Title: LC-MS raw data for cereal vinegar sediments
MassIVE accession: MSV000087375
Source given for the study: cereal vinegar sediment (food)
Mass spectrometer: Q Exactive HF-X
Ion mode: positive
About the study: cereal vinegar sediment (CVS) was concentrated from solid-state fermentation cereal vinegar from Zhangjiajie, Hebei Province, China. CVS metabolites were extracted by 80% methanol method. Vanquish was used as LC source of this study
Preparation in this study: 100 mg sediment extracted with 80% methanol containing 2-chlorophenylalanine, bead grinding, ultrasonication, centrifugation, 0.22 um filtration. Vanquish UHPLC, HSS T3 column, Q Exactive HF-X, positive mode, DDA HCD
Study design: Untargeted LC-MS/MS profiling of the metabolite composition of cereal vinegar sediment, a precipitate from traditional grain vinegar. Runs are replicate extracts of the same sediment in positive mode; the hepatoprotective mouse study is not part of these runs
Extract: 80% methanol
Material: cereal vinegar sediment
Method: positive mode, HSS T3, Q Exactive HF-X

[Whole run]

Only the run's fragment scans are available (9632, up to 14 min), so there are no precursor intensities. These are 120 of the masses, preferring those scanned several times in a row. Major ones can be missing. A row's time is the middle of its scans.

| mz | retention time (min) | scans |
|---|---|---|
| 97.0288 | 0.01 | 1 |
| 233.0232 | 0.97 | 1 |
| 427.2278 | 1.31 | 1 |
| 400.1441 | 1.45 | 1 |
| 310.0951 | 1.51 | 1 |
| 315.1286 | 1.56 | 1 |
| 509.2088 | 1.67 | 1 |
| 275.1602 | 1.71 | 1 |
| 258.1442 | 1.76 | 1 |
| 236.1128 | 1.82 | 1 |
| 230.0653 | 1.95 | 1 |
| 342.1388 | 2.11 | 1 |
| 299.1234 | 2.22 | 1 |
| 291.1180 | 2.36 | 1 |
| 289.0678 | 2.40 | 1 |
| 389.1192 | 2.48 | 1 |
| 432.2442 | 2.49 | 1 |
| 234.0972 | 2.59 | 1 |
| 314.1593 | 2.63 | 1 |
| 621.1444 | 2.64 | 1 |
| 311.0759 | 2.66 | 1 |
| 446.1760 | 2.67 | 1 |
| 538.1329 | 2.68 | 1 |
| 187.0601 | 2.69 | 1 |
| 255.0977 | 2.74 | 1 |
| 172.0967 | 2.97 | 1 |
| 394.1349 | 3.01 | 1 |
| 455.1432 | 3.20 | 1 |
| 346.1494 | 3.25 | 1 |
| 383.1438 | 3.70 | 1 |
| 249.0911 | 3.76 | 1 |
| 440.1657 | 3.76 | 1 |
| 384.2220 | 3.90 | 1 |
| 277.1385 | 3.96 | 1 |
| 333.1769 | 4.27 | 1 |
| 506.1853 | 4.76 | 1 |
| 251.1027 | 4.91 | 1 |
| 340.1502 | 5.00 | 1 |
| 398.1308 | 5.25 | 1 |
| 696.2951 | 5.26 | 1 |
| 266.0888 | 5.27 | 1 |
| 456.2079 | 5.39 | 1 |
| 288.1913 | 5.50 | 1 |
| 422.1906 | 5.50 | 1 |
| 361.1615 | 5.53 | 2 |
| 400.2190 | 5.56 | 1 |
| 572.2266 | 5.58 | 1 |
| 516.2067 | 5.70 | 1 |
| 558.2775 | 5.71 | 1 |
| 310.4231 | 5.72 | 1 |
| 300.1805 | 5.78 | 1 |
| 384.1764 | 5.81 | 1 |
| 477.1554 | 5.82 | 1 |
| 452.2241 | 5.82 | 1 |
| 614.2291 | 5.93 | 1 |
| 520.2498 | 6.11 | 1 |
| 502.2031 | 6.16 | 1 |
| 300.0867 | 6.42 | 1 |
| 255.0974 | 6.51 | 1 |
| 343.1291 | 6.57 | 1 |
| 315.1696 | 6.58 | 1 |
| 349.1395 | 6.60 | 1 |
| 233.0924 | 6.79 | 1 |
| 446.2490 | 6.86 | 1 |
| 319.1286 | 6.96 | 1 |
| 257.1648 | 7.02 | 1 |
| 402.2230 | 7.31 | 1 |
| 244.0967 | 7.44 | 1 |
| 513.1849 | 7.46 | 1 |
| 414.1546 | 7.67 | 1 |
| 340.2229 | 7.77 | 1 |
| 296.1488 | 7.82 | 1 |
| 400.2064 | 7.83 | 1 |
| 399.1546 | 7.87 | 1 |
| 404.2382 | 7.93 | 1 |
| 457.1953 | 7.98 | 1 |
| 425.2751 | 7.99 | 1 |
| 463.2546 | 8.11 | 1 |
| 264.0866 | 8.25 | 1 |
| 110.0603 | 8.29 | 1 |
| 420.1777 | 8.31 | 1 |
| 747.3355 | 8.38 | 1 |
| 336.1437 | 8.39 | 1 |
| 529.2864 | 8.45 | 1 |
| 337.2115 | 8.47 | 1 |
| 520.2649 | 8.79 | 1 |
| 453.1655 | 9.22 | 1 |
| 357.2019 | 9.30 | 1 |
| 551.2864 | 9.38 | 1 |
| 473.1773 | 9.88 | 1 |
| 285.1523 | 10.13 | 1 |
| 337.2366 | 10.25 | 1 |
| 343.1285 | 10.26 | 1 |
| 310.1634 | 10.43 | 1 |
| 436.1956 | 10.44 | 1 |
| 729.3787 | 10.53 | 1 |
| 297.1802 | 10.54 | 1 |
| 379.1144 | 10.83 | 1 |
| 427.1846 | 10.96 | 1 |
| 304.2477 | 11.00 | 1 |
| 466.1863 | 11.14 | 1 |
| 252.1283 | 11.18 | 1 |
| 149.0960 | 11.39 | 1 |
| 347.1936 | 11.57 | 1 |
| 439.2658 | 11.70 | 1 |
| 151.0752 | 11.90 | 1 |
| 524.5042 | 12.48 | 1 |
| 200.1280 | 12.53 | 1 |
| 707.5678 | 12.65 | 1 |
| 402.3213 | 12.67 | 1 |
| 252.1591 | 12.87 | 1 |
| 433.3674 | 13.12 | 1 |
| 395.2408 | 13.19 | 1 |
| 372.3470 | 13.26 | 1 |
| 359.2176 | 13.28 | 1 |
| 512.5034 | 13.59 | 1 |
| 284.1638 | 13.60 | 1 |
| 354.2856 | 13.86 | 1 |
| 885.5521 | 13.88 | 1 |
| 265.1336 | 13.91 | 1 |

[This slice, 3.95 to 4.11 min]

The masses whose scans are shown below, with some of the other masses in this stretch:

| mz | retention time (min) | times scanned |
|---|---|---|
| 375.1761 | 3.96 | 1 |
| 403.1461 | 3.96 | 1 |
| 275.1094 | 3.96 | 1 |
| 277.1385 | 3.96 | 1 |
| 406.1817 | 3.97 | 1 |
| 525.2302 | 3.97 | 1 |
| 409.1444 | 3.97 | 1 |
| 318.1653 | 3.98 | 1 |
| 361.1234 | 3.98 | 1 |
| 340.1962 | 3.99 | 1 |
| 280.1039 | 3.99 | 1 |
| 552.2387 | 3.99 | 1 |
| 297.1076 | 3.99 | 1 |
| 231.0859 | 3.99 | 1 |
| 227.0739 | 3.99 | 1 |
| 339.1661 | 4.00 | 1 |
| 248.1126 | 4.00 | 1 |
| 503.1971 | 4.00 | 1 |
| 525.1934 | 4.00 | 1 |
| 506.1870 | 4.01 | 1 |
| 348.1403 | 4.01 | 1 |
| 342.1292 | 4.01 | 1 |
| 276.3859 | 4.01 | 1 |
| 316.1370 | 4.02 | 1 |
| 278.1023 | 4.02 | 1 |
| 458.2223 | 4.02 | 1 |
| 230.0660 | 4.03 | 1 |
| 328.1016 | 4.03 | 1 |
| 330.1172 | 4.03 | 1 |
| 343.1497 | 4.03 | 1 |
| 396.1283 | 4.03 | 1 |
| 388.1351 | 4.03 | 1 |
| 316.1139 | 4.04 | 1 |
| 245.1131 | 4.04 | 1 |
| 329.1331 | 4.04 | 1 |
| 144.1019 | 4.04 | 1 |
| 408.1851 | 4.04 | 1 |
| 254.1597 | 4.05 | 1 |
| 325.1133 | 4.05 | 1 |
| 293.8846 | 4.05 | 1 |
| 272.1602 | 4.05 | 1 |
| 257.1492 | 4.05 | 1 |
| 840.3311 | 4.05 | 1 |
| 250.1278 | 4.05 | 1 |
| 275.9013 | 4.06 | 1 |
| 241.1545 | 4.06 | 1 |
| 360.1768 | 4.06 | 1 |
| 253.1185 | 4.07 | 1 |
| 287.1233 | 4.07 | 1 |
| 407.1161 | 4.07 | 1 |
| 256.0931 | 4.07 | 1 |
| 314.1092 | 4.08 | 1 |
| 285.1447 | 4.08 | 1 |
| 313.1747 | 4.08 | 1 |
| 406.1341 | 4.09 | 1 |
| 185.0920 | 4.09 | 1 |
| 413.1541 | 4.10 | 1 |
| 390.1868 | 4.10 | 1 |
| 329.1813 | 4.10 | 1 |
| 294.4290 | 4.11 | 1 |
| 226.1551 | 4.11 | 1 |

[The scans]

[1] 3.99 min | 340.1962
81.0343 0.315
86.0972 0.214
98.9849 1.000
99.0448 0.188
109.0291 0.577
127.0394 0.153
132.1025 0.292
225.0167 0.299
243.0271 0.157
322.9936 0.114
Tentative composition C14H30NO8+. The call may need more than this one scan. Confidence 0.54.
Peaks:
81.0343 C5H5O+
99.0448 C5H7O2+
109.0291 C6H5O2+
127.0394 C6H7O3+

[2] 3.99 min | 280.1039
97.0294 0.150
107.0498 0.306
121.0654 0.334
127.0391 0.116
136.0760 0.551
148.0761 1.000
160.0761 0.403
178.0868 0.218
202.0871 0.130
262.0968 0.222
Tentative composition C11H14N5O4+. The call may need more than this one scan. Confidence 0.60.
Peaks:
97.0294 C5H5O2+ loss of C6H9N5O2
107.0498 C7H7O+ loss of C4H7N5O3
121.0654 C8H9O+ loss of C3H5N5O3
127.0391 C6H7O3+ loss of C5H7N5O
136.0760 C8H10NO+ loss of C3H4N4O3
148.0761 C9H10NO+ loss of C2H4N4O3
Candidates for C11H13N5O4 [M+H]+, with the chance of each:
20% decoyinine, C=C1OC(CO)(n2cnc3c(N)ncnc32)C(O)C1O
80% not listed

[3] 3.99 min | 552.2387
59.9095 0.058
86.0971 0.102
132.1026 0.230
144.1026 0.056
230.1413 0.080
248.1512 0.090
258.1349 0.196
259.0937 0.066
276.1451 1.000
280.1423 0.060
Low-mass fragments fit 144.1026 C7H14NO2+, 132.1026 C6H14NO2+, 86.0971 C5H12N+. Formula candidates: C22H38N3O13+ 0.20. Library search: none.

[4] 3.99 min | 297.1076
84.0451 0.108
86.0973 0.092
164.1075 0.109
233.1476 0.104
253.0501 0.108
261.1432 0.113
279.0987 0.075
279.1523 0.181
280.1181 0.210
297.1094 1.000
Mass differences fit H2O to 279.0987. Low-mass fragments fit 164.1075 C10H14NO+, 86.0973 C5H12N+, 84.0451 C4H6NO+. Often a marker: 86.0973 (leucine or isoleucine immonium), 84.0451 (glutamate or glutamine fragment); isomers are possible. Formula: undetermined. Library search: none.

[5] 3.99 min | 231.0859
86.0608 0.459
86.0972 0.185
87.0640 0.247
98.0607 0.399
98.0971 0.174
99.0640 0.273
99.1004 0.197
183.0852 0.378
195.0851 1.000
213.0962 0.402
Low-mass fragments fit 98.0607 C5H8NO+, 86.0608 C4H8NO+. Formula: undetermined. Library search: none.

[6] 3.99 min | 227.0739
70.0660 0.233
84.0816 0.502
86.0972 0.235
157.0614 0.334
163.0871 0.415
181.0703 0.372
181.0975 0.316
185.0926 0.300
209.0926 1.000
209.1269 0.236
Mass differences fit CH2O2 to 181.0703. Low-mass fragments fit 157.0614 C6H9N2O3+. Formula: undetermined. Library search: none.

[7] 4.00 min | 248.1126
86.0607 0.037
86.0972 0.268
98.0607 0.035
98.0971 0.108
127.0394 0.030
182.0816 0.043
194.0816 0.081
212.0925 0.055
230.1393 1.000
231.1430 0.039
C10H18NO6+; most likely C10H17NO6 as [M+H]+. No structure assigned. Some main peaks are unassigned, so the spectrum may be mixed.

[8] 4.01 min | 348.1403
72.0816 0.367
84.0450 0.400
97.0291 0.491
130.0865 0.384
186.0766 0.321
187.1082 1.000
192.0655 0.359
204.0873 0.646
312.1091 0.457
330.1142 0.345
Low-mass fragments fit 130.0865 C6H12NO2+, 97.0291 C5H5O2+, 84.0450 C4H6NO+, 72.0816 C4H10N+. Often a marker: 84.0450 (glutamate or glutamine fragment); isomers are possible. Formula candidates: C13H22N3O8+ 0.22. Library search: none.

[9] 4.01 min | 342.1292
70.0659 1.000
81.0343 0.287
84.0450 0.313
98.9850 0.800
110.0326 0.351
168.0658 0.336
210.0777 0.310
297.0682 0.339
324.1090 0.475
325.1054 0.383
C14H20N3O7+; most likely C14H19N3O7 as [M+H]+. No structure assigned. Confidence 0.73.
Peaks:
70.0659 C4H8N+
81.0343 C5H5O+
84.0450 C4H6NO+
168.0658 C8H10NO3+ loss of C6H10N2O4
210.0777 C10H12NO4+ loss of C4H8N2O3
325.1054 C14H17N2O7+ loss of NH3

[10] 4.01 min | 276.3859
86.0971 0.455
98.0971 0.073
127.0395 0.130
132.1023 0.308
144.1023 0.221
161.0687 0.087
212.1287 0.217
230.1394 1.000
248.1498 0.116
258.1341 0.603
Formula: undetermined. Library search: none.

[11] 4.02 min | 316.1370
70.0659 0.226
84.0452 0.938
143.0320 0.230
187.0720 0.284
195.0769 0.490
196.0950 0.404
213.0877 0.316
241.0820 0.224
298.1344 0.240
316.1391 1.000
Low-mass fragments fit 84.0452 C4H6NO+, 70.0659 C4H8N+. Often a marker: 84.0452 (glutamate or glutamine fragment), 70.0659 (proline immonium); isomers are possible. Formula: undetermined. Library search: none.

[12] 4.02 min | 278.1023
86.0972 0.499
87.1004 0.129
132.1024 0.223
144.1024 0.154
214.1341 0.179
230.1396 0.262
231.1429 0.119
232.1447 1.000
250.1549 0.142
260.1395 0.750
Low-mass fragments fit 144.1024 C7H14NO2+, 132.1024 C6H14NO2+, 86.0972 C5H12N+. Often a marker: 86.0972 (leucine or isoleucine immonium); isomers are possible. Formula: undetermined. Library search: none.

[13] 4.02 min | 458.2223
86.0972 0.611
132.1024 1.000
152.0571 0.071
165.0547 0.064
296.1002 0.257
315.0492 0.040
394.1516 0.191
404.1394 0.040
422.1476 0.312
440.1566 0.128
Low-mass fragments fit 132.1024 C6H14NO2+, 86.0972 C5H12N+. Often a marker: 86.0972 (leucine or isoleucine immonium); isomers are possible. Formula: undetermined. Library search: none.

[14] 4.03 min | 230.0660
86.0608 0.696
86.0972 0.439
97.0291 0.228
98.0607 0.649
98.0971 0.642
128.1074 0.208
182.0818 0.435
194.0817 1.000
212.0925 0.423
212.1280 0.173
Low-mass fragments fit 98.0607 C5H8NO+, 97.0291 C5H5O2+, 86.0608 C4H8NO+. Formula: undetermined. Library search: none.

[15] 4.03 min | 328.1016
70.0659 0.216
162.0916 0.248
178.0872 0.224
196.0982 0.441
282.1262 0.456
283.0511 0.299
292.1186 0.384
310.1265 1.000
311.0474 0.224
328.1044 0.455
Low-mass fragments fit 162.0916 C10H12NO+, 70.0659 C4H8N+. Often a marker: 70.0659 (proline immonium); isomers are possible. Formula: undetermined. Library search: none.

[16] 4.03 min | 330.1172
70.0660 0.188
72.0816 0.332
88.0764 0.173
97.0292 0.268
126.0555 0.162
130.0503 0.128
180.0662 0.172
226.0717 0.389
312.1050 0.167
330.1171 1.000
Tentative composition C12H21NNaO8+. Another ion of the same compound would help confirm this. Confidence 0.52.
Peaks:
70.0660 C4H8N+
72.0816 C4H10N+
88.0764 C4H10NO+
97.0292 C5H5O2+
126.0555 C6H8NO2+
130.0503 C5H8NO3+
180.0662 C9H10NO3+
226.0717 C10H12NO5+
330.1171 C12H21NNaO8+ (precursor)

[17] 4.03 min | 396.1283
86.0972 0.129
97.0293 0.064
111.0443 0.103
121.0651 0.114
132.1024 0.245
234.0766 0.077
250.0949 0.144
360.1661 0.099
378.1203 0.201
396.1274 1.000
Mass differences fit H2O to 378.1203, C6H10O5 to 234.0766. Low-mass fragments fit 132.1024 C6H14NO2+, 121.0651 C8H9O+, 111.0443 C6H7O2+, 97.0293 C5H5O2+, 86.0972 C5H12N+. Often a marker: 86.0972 (leucine or isoleucine immonium); isomers are possible. Formula: undetermined. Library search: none.

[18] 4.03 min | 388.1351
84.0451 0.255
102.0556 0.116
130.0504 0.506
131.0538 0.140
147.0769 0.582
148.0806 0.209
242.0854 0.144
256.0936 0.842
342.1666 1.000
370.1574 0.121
Mass differences fit C5H8O4 to 256.0936. Low-mass fragments fit 147.0769 C5H11N2O3+, 130.0504 C5H8NO3+, 102.0556 C4H8NO2+, 84.0451 C4H6NO+. Often a marker: 84.0451 (glutamate or glutamine fragment); isomers are possible. Formula: undetermined. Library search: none.

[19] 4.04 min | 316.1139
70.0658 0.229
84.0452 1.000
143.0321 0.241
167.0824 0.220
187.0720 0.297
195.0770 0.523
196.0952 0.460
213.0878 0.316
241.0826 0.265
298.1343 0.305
C12H18N3O7+; most likely C12H17N3O7 as [M+H]+. No structure assigned. Confidence 0.76.
Peaks:
70.0658 C4H8N+
84.0452 C4H6NO+
167.0824 C8H11N2O2+ loss of C4H7NO5
187.0720 C7H11N2O4+ loss of C5H7NO3
195.0770 C9H11N2O3+ loss of C3H7NO4
213.0878 C9H13N2O4+ loss of C3H5NO3
241.0826 C10H13N2O5+ loss of C2H5NO2

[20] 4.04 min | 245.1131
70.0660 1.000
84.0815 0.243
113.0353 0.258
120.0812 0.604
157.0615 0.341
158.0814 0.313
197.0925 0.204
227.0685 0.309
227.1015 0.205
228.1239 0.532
C10H17N2O5+; most likely C10H16N2O5 as [M+H]+. No structure assigned. Confidence 0.86. Likely class: Carboxylic acids and derivatives.
Peaks:
70.0660 C4H8N+ loss of C6H9NO5
84.0815 C5H10N+ loss of C5H7NO5
113.0353 C4H5N2O2+ loss of C6H12O3
120.0812 C8H10N+ loss of C2H7NO5
157.0615 C6H9N2O3+ loss of C4H8O2
158.0814 C7H12NO3+ loss of C3H5NO2
197.0925 C9H13N2O3+ loss of CH4O2

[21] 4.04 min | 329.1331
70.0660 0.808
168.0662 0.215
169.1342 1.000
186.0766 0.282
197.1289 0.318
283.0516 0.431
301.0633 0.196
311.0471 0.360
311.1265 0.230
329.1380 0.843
Low-mass fragments fit 169.1342 C9H17N2O+, 168.0662 C8H10NO3+, 70.0660 C4H8N+. Often a marker: 70.0660 (proline immonium); isomers are possible. Formula: undetermined. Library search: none.

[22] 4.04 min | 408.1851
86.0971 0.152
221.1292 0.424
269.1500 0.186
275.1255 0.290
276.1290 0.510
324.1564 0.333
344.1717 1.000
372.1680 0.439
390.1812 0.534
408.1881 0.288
Mass differences fit CH2O2 + H2O to 344.1717. Low-mass fragments fit 86.0971 C5H12N+. Often a marker: 86.0971 (leucine or isoleucine immonium); isomers are possible. Formula: undetermined. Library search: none.

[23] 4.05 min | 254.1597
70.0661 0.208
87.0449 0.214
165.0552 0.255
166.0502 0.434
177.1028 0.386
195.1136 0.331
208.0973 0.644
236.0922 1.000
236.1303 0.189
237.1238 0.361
Tentative composition C10H24NO6+. The call may need more than this one scan. Some main peaks are unassigned, so the spectrum may be mixed.

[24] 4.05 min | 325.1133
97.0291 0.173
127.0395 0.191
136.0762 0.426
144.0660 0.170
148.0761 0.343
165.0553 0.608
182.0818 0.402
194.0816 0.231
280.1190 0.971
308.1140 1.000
Low-mass fragments fit 144.0660 C6H10NO3+, 136.0762 C8H10NO+, 127.0395 C6H7O3+, 97.0291 C5H5O2+. Often a marker: 136.0762 (tyrosine immonium); isomers are possible. Formula: undetermined. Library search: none.

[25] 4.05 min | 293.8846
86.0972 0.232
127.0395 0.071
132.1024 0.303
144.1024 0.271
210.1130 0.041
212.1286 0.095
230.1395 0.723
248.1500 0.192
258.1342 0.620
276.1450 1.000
Low-mass fragments fit 86.0972 C5H12N+. Often a marker: 86.0972 (leucine or isoleucine immonium); isomers are possible. Formula: undetermined. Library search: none.

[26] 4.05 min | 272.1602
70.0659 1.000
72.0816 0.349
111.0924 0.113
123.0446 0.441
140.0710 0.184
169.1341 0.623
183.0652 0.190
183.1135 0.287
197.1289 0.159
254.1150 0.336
Mass differences fit C2H5NO2 to 197.1289. Low-mass fragments fit 169.1341 C9H17N2O+, 140.0710 C7H10NO2+, 123.0446 C7H7O2+, 111.0924 C6H11N2+, 72.0816 C4H10N+, 70.0659 C4H8N+. Often a marker: 70.0659 (proline immonium); isomers are possible. Formula: undetermined. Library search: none.

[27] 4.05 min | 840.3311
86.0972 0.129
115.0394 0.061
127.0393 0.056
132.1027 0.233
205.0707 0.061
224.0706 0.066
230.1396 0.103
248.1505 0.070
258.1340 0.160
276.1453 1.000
Low-mass fragments fit 132.1027 C6H14NO2+, 127.0393 C6H7O3+, 115.0394 C5H7O3+, 86.0972 C5H12N+. Formula: undetermined. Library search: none.

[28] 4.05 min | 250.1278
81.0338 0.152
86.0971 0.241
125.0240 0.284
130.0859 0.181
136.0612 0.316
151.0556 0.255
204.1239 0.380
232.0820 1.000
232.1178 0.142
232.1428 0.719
Tentative composition C10H20NO6+. Another ion of the same compound would help confirm this.

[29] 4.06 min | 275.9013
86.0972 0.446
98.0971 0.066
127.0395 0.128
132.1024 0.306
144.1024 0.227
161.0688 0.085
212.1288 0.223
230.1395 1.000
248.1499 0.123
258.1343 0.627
Formula: undetermined. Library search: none.

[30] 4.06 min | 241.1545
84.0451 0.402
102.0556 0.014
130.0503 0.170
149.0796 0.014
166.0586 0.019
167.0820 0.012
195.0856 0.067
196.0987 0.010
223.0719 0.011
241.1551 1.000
Low-mass fragments fit 130.0503 C5H8NO3+, 84.0451 C4H6NO+. Often a marker: 84.0451 (glutamate or glutamine fragment); isomers are possible. Formula: undetermined. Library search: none.

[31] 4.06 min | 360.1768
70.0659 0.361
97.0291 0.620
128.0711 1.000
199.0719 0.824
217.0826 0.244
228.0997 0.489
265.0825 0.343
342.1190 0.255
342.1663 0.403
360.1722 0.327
Tentative composition C15H26N3O7+. Another ion of the same compound would help confirm this. Confidence 0.75.
Peaks:
70.0659 C4H8N+
97.0291 C5H5O2+
128.0711 C6H10NO2+
199.0719 C8H11N2O4+ loss of C7H15NO3
217.0826 C8H13N2O5+ loss of C7H13NO2
228.0997 C9H14N3O4+ loss of C6H12O3
265.0825 C12H13N2O5+

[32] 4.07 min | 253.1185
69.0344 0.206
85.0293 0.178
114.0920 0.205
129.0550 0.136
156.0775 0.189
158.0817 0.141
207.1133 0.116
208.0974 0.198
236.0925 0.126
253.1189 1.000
Mass differences fit NH3 to 236.0925, CH3NO to 208.0974, CH2O2 to 207.1133. Low-mass fragments fit 158.0817 C7H12NO3+, 129.0550 C6H9O3+, 114.0920 C6H12NO+, 85.0293 C4H5O2+. Formula: undetermined. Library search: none.

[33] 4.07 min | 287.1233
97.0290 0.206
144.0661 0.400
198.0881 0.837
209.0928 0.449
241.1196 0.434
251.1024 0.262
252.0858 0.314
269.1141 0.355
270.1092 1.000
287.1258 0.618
Tentative composition C12H19N2O6+. Confidence 0.68.
Peaks:
97.0290 C5H5O2+ loss of C7H14N2O4
144.0661 C6H10NO3+ loss of C6H9NO3
209.0928 C10H13N2O3+ loss of C2H6O3
241.1196 C11H17N2O4+ loss of CH2O2
269.1141 C12H17N2O5+ loss of H2O
287.1258 C12H19N2O6+ (precursor)
Candidates for C12H18N2O6 [M+H]+, with the chance of each:
13% COC(=O)C1COCCN1C(=O)N1CCCC1C(=O)O
5% C=CC(=O)NCC1OC(O)C(NC(=O)C=C)C(O)C1O
3% CN1CCC2OC3(O)C(=O)N(C)CCC3OC2(O)C1=O
79% not listed

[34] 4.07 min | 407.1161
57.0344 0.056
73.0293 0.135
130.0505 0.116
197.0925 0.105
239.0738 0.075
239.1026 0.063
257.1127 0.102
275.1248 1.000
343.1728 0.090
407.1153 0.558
Low-mass fragments fit 130.0505 C5H8NO3+, 73.0293 C3H5O2+. Formula: undetermined. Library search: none.

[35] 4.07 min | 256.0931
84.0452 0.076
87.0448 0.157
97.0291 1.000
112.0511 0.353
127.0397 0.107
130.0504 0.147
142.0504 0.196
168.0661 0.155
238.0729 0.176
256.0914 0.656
Low-mass fragments fit 168.0661 C8H10NO3+, 142.0504 C6H8NO3+, 130.0504 C5H8NO3+, 127.0397 C6H7O3+, 112.0511 C4H6N3O+, 97.0291 C5H5O2+, 87.0448 C4H7O2+, 84.0452 C4H6NO+. Formula candidates: C10H14N3O5+ 0.16. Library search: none.

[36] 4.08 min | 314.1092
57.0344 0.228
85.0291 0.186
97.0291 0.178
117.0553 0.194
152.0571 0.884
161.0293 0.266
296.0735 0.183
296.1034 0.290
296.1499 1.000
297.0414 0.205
Mass differences fit C6H10O5 to 152.0571. Low-mass fragments fit 117.0553 C5H9O3+, 97.0291 C5H5O2+, 85.0291 C4H5O2+. Formula: undetermined. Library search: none.

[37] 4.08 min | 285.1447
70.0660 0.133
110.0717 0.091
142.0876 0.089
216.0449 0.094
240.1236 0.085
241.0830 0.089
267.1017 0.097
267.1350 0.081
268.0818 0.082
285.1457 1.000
Tentative composition C13H21N2O5+. Another ion of the same compound would help confirm this. Confidence 0.74.
Peaks:
70.0660 C4H8N+
142.0876 C7H12NO2+ loss of C6H9NO3
240.1236 C12H18NO4+ loss of CH3NO
241.0830 C10H13N2O5+ loss of C3H8
267.1350 C13H19N2O4+ loss of H2O
285.1457 C13H21N2O5+ (precursor)

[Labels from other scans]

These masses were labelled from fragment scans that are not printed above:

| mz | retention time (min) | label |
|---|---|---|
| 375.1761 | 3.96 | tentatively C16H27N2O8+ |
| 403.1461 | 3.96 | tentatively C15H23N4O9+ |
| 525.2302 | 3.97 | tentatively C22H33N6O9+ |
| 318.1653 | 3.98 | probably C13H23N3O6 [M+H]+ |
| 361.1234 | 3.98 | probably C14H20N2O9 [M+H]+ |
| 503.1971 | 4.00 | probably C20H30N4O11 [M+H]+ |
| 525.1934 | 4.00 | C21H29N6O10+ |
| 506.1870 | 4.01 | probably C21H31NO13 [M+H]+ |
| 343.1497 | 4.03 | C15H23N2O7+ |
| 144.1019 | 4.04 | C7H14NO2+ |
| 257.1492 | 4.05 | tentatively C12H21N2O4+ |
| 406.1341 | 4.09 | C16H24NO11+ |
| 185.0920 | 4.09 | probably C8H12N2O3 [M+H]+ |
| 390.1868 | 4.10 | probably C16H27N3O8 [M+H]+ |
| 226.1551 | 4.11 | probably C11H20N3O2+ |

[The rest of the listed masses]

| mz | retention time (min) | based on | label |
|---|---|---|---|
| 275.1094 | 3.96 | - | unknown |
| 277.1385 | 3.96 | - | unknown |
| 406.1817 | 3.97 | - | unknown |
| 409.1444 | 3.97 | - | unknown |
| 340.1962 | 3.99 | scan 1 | tentatively C14H30NO8+ |
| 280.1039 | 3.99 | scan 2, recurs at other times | tentatively C11H14N5O4+ (perhaps background, or a peak's tail) |
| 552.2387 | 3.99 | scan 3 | unknown |
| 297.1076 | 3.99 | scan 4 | unknown |
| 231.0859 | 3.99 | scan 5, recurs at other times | unknown (perhaps background, or a peak's tail) |
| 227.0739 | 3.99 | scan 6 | unknown |
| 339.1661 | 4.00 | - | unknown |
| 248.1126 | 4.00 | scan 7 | probably C10H17NO6 [M+H]+ (the spectrum may be mixed) |
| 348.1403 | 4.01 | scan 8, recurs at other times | unknown (perhaps background, or a peak's tail) |
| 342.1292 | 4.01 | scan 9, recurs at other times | probably C14H19N3O7 [M+H]+ (perhaps background, or a peak's tail) |
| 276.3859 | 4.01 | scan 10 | unknown |
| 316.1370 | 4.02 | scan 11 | unknown |
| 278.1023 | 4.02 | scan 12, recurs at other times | unknown (perhaps background, or a peak's tail) |
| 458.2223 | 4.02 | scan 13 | unknown |
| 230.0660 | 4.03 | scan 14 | unknown |
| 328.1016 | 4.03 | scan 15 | unknown |
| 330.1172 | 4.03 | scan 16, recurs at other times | tentatively C12H21NNaO8+ (perhaps background, or a peak's tail) |
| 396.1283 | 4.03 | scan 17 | unknown |
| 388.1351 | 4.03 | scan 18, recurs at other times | unknown (perhaps background, or a peak's tail) |
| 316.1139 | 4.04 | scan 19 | probably C12H17N3O7 [M+H]+ |
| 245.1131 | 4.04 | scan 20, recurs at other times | probably C10H16N2O5 [M+H]+ (perhaps background, or a peak's tail) |
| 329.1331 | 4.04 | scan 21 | unknown |
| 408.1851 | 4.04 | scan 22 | unknown |
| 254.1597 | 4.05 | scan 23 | tentatively C10H24NO6+ (the spectrum may be mixed) |
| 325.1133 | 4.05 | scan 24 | unknown |
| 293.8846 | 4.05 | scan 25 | unknown |
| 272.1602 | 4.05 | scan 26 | unknown |
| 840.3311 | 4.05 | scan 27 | unknown |
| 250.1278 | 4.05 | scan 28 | tentatively C10H20NO6+ |
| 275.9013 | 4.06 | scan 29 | unknown |
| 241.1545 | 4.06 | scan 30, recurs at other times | unknown (perhaps background, or a peak's tail) |
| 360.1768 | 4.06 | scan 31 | tentatively C15H26N3O7+ |
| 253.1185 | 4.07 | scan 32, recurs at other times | unknown (perhaps background, or a peak's tail) |
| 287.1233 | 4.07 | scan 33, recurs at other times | tentatively C12H19N2O6+ (perhaps background, or a peak's tail) |
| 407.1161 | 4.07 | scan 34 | unknown |
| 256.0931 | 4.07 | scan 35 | unknown |
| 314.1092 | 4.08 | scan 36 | unknown |
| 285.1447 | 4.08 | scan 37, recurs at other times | tentatively C13H21N2O5+ (perhaps background, or a peak's tail) |
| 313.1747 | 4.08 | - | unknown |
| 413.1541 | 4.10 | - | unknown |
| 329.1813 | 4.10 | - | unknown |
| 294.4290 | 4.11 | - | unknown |